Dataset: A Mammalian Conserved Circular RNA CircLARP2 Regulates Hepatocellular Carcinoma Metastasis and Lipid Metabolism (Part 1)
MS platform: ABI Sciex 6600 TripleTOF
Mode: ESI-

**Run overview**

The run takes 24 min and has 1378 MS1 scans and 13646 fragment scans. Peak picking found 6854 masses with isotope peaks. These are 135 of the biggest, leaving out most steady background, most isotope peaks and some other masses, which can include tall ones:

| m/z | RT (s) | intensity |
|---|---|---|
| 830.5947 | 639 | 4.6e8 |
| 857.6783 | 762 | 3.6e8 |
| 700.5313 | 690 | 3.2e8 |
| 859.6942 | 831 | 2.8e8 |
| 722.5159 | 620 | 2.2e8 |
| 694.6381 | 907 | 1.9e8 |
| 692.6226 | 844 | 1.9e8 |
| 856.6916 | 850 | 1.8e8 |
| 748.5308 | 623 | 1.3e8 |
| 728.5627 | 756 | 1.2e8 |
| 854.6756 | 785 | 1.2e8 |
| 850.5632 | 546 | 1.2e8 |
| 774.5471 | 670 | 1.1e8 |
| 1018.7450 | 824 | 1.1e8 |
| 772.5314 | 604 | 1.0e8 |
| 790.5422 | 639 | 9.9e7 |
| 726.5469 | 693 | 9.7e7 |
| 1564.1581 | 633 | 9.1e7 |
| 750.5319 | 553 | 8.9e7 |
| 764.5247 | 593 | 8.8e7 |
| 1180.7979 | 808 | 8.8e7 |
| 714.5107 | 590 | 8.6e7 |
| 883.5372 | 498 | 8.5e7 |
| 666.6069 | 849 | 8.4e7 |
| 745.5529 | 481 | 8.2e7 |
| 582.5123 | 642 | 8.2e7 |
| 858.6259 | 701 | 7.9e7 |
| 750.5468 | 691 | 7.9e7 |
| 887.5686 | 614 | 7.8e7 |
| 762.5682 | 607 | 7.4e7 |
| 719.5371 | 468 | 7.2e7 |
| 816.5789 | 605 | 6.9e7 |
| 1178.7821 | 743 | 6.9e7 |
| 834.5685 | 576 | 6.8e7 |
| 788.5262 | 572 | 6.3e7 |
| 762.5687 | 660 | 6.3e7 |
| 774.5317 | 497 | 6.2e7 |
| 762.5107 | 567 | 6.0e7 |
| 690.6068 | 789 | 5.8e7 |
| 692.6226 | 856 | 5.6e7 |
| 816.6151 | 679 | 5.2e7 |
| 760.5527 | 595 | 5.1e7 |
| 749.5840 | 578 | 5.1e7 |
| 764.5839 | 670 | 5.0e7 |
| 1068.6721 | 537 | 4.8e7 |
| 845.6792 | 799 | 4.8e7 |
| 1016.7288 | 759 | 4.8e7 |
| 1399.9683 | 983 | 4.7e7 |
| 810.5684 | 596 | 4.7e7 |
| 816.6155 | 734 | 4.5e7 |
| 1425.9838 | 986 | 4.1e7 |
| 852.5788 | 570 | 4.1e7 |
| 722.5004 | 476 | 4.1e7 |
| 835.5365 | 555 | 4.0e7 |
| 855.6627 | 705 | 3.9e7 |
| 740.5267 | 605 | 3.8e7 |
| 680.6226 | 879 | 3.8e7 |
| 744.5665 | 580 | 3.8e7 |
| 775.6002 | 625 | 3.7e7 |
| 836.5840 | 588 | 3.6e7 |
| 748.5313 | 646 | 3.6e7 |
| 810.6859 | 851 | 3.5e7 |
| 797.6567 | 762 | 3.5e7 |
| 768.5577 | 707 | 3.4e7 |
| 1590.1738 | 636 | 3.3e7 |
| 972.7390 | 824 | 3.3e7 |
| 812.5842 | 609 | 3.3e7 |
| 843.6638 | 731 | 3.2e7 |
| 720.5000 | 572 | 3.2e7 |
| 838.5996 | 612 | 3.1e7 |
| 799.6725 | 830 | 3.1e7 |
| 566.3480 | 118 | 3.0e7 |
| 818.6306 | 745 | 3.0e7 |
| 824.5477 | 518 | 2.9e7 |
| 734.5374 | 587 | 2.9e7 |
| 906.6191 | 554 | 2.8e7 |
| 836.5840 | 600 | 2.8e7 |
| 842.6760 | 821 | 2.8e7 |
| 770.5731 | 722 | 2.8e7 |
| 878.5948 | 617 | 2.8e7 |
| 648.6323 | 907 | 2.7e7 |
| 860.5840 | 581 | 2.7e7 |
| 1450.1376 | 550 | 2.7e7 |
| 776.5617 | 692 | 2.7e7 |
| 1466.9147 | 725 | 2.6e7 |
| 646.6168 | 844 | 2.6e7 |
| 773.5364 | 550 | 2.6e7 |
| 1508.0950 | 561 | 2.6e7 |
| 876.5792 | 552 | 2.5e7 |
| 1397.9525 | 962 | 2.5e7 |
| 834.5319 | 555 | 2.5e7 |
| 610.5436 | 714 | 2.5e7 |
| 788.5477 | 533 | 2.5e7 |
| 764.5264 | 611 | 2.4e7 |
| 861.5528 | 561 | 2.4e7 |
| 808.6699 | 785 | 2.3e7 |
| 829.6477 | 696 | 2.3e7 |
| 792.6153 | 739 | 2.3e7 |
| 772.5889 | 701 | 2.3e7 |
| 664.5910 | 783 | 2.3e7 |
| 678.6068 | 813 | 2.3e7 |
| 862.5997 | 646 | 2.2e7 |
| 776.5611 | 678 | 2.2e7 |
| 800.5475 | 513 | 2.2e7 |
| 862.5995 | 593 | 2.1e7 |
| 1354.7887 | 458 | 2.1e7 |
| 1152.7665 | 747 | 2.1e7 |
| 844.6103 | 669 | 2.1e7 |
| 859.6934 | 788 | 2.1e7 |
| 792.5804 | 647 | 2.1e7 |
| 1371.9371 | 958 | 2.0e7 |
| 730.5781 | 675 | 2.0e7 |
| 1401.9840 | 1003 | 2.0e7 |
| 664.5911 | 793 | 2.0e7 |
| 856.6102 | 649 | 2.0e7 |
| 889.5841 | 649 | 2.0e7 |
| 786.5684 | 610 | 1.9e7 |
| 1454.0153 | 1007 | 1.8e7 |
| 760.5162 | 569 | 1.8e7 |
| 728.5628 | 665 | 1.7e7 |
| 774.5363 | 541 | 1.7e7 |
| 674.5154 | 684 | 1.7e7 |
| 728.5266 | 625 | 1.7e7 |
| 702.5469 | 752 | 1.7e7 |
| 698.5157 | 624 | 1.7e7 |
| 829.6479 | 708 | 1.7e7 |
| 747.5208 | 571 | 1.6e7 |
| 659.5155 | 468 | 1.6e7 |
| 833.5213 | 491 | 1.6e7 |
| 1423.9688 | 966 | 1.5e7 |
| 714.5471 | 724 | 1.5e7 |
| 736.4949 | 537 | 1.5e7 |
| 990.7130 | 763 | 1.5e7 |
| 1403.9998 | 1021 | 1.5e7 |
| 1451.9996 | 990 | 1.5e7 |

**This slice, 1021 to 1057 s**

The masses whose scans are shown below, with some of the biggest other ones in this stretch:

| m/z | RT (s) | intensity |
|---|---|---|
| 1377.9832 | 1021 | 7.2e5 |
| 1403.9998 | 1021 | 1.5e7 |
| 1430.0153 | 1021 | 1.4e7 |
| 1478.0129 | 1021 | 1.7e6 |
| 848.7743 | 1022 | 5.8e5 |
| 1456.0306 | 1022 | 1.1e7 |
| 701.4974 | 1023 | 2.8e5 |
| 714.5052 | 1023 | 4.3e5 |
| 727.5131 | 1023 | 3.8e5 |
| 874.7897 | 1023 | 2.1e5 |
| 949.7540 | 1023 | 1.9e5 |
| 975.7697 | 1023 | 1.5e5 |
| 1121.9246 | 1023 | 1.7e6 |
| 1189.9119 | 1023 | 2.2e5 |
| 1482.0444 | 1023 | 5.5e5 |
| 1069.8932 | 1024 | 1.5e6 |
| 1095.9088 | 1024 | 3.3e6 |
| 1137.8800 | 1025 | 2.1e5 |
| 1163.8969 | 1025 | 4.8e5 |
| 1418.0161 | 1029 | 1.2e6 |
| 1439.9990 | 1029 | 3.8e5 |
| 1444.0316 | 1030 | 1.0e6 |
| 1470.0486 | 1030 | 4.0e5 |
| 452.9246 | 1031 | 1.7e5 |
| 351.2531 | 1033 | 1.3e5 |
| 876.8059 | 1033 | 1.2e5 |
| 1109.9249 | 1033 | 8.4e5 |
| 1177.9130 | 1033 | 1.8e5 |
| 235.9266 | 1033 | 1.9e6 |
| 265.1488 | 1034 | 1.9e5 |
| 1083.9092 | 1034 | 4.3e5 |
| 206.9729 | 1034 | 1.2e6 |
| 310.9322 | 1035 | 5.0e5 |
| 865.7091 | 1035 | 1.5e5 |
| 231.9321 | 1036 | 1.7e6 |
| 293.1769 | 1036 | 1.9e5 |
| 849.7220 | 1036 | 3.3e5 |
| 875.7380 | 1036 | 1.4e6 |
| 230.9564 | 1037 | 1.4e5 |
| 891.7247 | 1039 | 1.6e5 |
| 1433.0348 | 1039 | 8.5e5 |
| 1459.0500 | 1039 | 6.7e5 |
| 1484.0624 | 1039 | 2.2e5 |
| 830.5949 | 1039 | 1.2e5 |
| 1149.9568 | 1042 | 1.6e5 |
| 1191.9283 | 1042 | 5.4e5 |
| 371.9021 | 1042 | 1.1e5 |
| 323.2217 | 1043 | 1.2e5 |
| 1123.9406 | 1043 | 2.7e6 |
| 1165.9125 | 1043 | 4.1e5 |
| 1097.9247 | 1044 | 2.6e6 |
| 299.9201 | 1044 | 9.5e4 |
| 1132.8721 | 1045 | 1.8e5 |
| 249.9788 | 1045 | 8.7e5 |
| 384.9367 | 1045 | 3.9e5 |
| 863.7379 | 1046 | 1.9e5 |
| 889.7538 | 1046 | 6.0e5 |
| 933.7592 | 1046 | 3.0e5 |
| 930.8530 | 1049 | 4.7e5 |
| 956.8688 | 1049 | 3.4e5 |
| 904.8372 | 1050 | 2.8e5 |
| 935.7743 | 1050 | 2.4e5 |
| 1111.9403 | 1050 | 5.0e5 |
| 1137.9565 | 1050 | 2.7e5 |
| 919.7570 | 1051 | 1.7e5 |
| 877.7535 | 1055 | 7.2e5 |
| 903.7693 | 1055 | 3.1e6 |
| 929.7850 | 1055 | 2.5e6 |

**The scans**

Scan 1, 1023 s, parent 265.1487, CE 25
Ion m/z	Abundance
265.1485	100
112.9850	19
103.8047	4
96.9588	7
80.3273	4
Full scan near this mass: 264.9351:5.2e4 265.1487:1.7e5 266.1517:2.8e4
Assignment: Ion formula C12H25O4S-; adduct and structure open.

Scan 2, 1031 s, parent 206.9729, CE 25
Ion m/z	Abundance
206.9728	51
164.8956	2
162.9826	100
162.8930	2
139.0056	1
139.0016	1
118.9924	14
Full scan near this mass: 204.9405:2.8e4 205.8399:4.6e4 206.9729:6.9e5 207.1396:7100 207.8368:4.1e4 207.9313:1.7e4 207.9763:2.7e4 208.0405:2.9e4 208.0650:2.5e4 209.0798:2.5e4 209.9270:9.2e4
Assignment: Reads as inorganic or metal-containing ion.

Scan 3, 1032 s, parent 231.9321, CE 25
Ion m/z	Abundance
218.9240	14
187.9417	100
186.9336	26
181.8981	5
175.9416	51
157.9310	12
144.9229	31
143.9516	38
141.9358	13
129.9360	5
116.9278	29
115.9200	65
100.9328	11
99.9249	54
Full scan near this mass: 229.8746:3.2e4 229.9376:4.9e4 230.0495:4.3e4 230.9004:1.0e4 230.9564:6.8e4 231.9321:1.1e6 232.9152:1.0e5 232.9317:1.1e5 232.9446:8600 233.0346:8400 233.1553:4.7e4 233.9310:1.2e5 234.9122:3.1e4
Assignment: Reads as inorganic or metal-containing ion.

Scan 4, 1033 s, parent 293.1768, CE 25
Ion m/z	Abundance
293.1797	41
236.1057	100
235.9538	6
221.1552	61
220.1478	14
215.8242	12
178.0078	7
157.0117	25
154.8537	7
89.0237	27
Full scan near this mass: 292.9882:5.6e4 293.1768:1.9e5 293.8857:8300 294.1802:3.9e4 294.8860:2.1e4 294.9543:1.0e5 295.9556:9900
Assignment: C17H25O4-; most likely C17H26O4 as [M-H]-. No structure assigned.
Peak formulas, by exact mass:
89.0237 C3H5O3-
220.1478 C14H20O2-•
221.1552 C14H21O2-
236.1057 C13H16O4-•
293.1797 C17H25O4- (precursor)

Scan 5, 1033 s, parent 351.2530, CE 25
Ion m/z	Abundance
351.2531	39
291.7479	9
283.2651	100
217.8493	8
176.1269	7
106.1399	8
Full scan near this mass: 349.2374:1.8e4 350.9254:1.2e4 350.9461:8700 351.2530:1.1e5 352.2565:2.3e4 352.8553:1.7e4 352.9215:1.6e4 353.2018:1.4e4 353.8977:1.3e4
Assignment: Ion formula probably C19H36NaO4-. This ion alone may not settle the call.
Peak formulas, by exact mass:
283.2651 C18H35O2-
351.2531 C19H36NaO4- (precursor)

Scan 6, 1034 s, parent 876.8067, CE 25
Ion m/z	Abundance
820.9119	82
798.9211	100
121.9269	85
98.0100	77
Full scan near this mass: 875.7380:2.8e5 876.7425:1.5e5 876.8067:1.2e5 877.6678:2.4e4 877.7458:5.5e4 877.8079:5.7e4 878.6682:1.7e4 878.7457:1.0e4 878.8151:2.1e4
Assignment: Ion formula probably C55H106NO6-. This scan alone may not settle the call. Much of the strong signal is not assigned to this ion. The spectrum may be mixed.

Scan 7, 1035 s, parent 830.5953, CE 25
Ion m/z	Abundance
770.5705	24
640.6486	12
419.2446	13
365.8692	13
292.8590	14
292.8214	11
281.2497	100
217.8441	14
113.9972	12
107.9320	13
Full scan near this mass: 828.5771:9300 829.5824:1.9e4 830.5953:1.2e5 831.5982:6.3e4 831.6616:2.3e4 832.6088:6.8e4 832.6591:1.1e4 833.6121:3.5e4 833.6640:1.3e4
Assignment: phosphatidylcholine; PC 18:1_18:1; C44H84NO8P; [M+HCOO]-.
Peak formulas, by exact mass:
113.9972 C4H2O4-•
281.2497 C18H33O2-
419.2446 C24H35O6-

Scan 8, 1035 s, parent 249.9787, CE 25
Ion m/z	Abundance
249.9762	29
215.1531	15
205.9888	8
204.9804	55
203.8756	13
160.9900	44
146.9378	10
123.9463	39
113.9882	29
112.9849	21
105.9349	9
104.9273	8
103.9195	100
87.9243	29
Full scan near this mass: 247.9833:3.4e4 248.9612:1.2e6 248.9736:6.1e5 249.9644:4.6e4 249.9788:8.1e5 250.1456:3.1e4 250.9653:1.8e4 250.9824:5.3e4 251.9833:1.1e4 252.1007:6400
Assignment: Reads as inorganic or metal-containing ion.

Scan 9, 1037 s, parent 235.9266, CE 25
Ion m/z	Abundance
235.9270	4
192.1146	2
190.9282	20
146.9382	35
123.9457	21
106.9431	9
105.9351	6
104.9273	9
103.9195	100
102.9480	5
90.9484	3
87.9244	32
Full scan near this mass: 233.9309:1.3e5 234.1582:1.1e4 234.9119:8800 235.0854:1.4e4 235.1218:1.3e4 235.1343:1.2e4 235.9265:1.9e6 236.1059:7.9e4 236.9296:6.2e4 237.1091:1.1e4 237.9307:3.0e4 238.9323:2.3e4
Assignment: Reads as inorganic or metal-containing ion.

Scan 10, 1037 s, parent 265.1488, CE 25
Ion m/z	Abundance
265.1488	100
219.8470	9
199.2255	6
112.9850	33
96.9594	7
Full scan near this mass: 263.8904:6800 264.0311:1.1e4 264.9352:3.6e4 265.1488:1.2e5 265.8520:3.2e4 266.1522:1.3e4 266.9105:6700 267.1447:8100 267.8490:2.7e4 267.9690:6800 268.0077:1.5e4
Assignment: Ion formula probably C12H25O4S-.

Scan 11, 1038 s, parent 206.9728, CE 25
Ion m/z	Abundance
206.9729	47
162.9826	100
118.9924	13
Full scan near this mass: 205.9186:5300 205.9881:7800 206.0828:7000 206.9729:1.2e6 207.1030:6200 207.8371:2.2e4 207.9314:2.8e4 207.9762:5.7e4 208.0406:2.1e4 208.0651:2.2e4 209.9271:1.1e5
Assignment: Reads as inorganic or metal-containing ion. This scan alone may not settle the call.

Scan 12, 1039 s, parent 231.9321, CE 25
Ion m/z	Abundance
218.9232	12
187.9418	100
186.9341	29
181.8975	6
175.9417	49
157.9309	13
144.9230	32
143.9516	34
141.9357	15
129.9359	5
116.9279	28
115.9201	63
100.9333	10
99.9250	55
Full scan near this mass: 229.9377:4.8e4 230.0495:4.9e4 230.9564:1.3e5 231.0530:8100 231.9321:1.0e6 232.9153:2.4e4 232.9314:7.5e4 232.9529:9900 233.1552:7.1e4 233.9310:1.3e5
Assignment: Reads as inorganic or metal-containing ion.

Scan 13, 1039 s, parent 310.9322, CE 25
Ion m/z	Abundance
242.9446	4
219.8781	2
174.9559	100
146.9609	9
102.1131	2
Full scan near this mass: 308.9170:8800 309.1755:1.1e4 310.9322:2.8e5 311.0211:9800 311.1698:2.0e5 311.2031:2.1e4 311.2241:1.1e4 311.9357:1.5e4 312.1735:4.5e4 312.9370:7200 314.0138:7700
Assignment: Reads as inorganic or metal-containing ion.

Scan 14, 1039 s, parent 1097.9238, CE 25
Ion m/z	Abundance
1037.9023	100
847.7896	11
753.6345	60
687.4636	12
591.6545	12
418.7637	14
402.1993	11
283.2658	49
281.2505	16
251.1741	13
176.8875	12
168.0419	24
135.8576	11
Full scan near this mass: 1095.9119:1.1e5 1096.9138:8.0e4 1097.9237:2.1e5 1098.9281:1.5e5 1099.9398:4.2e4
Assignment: Precursor loses C2H4O2 to 1037.9023.

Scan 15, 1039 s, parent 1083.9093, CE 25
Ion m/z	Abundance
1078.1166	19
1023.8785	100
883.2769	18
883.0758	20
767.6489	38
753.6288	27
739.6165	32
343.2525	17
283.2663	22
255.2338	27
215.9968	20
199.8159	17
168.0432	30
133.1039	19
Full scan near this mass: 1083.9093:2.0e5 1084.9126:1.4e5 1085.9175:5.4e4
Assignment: C63H124N2O9P-; most likely C62H123N2O7P as [M+HCOO]-. No structure assigned.
Peak formulas, by exact mass:
168.0432 C4H11NO4P-
255.2338 C16H31O2-
739.6165 C43H84N2O5P-
1023.8785 C62H120O8P-

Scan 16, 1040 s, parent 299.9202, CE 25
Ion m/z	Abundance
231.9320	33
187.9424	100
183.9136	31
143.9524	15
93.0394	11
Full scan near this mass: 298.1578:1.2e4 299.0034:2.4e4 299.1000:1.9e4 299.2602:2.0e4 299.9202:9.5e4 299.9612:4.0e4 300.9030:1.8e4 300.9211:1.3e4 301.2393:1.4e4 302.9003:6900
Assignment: Reads as inorganic or metal-containing ion. This scan alone may not settle the call.

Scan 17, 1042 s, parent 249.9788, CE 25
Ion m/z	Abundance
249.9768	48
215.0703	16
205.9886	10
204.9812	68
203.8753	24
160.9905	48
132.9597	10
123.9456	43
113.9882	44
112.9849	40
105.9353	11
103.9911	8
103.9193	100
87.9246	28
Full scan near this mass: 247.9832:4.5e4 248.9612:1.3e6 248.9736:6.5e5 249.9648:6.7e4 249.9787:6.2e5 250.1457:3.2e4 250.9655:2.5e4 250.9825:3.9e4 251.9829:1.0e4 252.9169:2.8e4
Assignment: Reads as inorganic or metal-containing ion.

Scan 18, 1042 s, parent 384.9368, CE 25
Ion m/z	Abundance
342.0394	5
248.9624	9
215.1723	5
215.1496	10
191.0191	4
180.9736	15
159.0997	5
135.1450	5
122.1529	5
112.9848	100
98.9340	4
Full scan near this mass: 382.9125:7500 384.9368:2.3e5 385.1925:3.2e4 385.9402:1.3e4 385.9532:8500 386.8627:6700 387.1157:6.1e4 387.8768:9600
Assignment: Probably not a sample metabolite as such: salt cluster ion, C6O6F9Na2-.

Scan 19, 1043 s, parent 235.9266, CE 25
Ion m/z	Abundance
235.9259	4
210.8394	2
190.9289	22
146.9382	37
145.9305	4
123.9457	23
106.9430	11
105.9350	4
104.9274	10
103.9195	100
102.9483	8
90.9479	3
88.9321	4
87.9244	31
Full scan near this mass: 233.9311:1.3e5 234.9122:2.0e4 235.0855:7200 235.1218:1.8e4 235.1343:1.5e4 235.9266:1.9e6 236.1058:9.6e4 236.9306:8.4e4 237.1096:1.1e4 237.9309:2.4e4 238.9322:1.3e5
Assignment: Reads as inorganic or metal-containing ion.

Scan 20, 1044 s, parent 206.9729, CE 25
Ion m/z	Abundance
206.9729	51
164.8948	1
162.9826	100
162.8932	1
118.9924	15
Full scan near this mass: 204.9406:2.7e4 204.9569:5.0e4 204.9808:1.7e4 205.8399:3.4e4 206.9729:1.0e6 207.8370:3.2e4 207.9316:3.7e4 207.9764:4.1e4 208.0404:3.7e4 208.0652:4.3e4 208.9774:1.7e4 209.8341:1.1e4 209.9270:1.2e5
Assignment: Reads as inorganic or metal-containing ion.

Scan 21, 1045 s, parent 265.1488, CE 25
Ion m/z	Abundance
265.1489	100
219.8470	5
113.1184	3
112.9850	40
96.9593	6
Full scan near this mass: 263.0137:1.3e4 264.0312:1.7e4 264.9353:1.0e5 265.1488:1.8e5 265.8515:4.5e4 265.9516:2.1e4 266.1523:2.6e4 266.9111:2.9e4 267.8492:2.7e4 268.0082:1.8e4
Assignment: Ion formula probably C12H25O4S-.

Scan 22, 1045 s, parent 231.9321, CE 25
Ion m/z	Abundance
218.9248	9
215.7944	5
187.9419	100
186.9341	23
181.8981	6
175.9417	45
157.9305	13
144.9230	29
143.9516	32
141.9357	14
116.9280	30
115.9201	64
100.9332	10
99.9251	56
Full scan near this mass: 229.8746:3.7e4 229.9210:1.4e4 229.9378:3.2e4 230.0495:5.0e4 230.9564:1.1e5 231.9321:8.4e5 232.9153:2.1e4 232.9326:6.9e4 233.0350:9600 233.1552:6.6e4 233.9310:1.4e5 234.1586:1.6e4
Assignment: Reads as inorganic or metal-containing ion.

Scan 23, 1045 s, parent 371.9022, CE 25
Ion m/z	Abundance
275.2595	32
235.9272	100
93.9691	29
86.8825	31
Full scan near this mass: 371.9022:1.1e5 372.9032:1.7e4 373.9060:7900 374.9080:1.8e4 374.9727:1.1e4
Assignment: Reads as inorganic or metal-containing ion.

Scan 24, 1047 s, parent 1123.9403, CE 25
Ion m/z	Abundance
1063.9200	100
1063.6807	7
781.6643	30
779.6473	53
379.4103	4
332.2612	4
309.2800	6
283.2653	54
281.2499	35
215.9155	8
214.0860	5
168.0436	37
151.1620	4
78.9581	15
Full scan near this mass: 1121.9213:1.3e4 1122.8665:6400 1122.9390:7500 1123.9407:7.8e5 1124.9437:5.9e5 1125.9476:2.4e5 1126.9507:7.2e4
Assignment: Ion formula probably C66H128N2O9P-.
Possible structures for C65H127N2O7P [M+HCOO]- (probability):
CCCCCCCCC=CCCCCCCCCCCCCCC(=O)NC(COP(=O)([O-])OCC[N+](C)(C)C)C(C=CCCCCCCCCCCCCC)OC(=O)CCCCCCCCCCCCCCCCC: 0.11
CCCCCCCCC=CCCCCCCCCCCCCCCCC(=O)NC(COP(=O)([O-])OCC[N+](C)(C)C)C(C=CCCCCCCCCCCC)OC(=O)CCCCCCCCCCCCCCCCC: 0.08
other: 0.81
Peak formulas, by exact mass:
168.0436 C4H11NO4P-
214.0860 C6H17NO5P-
281.2499 C18H33O2-
283.2653 C18H35O2-
309.2800 C20H37O2-
332.2612 C21H34NO2-
779.6473 C46H88N2O5P-
1063.9200 C64H124N2O7P-

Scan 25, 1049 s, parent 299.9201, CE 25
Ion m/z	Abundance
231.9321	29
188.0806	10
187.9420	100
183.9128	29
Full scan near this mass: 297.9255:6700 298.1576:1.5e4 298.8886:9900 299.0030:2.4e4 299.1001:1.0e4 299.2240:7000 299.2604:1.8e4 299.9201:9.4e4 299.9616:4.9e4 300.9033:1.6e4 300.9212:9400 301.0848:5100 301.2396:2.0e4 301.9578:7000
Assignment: Reads as inorganic or metal-containing ion.

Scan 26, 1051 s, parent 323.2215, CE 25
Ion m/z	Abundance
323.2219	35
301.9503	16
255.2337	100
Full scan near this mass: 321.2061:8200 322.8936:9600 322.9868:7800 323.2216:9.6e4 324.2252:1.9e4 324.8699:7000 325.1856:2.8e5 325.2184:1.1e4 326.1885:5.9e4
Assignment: Ion formula probably C17H32NaO4-. This ion alone may not settle the call.
Peak formulas, by exact mass:
255.2337 C16H31O2-
323.2219 C17H32NaO4- (precursor)

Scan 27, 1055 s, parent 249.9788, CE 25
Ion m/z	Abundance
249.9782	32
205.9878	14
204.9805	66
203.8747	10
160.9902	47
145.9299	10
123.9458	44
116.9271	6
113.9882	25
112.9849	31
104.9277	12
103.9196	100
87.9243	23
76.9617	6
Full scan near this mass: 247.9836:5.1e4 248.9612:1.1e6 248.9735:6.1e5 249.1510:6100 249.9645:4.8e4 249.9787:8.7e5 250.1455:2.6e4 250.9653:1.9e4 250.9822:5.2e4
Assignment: Reads as inorganic or metal-containing ion.

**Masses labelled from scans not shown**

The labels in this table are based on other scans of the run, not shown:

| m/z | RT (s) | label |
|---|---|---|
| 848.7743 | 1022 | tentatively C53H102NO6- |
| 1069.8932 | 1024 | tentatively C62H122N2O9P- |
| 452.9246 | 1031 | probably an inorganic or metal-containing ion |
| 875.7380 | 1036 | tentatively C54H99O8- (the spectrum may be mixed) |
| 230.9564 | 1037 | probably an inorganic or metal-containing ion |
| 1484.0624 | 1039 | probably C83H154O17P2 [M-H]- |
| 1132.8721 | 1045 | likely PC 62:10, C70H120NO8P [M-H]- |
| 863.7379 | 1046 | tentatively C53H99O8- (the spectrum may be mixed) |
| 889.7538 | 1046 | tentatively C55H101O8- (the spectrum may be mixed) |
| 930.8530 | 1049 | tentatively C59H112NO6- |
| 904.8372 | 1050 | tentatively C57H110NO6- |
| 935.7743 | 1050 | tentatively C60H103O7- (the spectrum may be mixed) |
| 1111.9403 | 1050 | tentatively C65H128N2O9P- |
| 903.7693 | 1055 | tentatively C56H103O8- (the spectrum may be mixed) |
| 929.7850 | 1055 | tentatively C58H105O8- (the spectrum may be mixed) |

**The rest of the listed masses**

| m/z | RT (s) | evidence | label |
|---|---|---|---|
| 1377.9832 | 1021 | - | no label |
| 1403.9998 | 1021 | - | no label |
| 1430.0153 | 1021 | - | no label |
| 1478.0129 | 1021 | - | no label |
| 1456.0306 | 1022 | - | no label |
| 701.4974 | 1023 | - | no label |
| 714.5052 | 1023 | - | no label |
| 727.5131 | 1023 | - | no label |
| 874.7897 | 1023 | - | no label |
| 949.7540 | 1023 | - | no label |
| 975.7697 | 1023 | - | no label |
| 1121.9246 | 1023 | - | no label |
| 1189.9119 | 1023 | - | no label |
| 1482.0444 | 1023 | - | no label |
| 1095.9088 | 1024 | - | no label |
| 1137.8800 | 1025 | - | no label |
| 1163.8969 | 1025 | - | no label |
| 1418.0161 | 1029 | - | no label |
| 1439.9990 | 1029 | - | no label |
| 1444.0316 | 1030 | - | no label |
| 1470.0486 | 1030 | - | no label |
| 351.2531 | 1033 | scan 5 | tentatively C19H36NaO4- |
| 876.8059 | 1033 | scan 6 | tentatively C55H106NO6- (the spectrum may be mixed) |
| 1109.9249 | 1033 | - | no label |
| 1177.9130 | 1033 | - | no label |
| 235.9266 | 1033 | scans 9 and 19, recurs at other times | probably an inorganic or metal-containing ion (perhaps background, or a peak's tail) |
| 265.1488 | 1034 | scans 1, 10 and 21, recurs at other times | probably C12H25O4S- (perhaps background, or a peak's tail) |
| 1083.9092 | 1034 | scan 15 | probably C62H123N2O7P [M+HCOO]- |
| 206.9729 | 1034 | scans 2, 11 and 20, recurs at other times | probably an inorganic or metal-containing ion (perhaps background, or a peak's tail) |
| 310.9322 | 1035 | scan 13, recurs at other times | probably an inorganic or metal-containing ion (perhaps background, or a peak's tail) |
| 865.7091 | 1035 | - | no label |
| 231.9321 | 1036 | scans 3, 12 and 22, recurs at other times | probably an inorganic or metal-containing ion (perhaps background, or a peak's tail) |
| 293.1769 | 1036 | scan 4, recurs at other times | probably C17H26O4 [M-H]- (perhaps background, or a peak's tail) |
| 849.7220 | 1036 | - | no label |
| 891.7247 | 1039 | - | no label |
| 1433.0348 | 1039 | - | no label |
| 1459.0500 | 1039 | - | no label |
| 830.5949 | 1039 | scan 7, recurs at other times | PC 18:1_18:1, C44H84NO8P [M+HCOO]- (perhaps background, or a peak's tail) |
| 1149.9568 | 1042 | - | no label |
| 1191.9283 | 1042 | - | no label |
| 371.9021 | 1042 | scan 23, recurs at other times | probably an inorganic or metal-containing ion (perhaps background, or a peak's tail) |
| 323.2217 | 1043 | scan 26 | tentatively C17H32NaO4- |
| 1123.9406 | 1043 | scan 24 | tentatively C66H128N2O9P- |
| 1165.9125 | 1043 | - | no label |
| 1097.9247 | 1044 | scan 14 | no label |
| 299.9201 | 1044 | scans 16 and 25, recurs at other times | probably an inorganic or metal-containing ion (perhaps background, or a peak's tail) |
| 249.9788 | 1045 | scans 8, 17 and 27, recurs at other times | probably an inorganic or metal-containing ion (perhaps background, or a peak's tail) |
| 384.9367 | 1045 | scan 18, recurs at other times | probably a salt cluster ion (perhaps background, or a peak's tail) |
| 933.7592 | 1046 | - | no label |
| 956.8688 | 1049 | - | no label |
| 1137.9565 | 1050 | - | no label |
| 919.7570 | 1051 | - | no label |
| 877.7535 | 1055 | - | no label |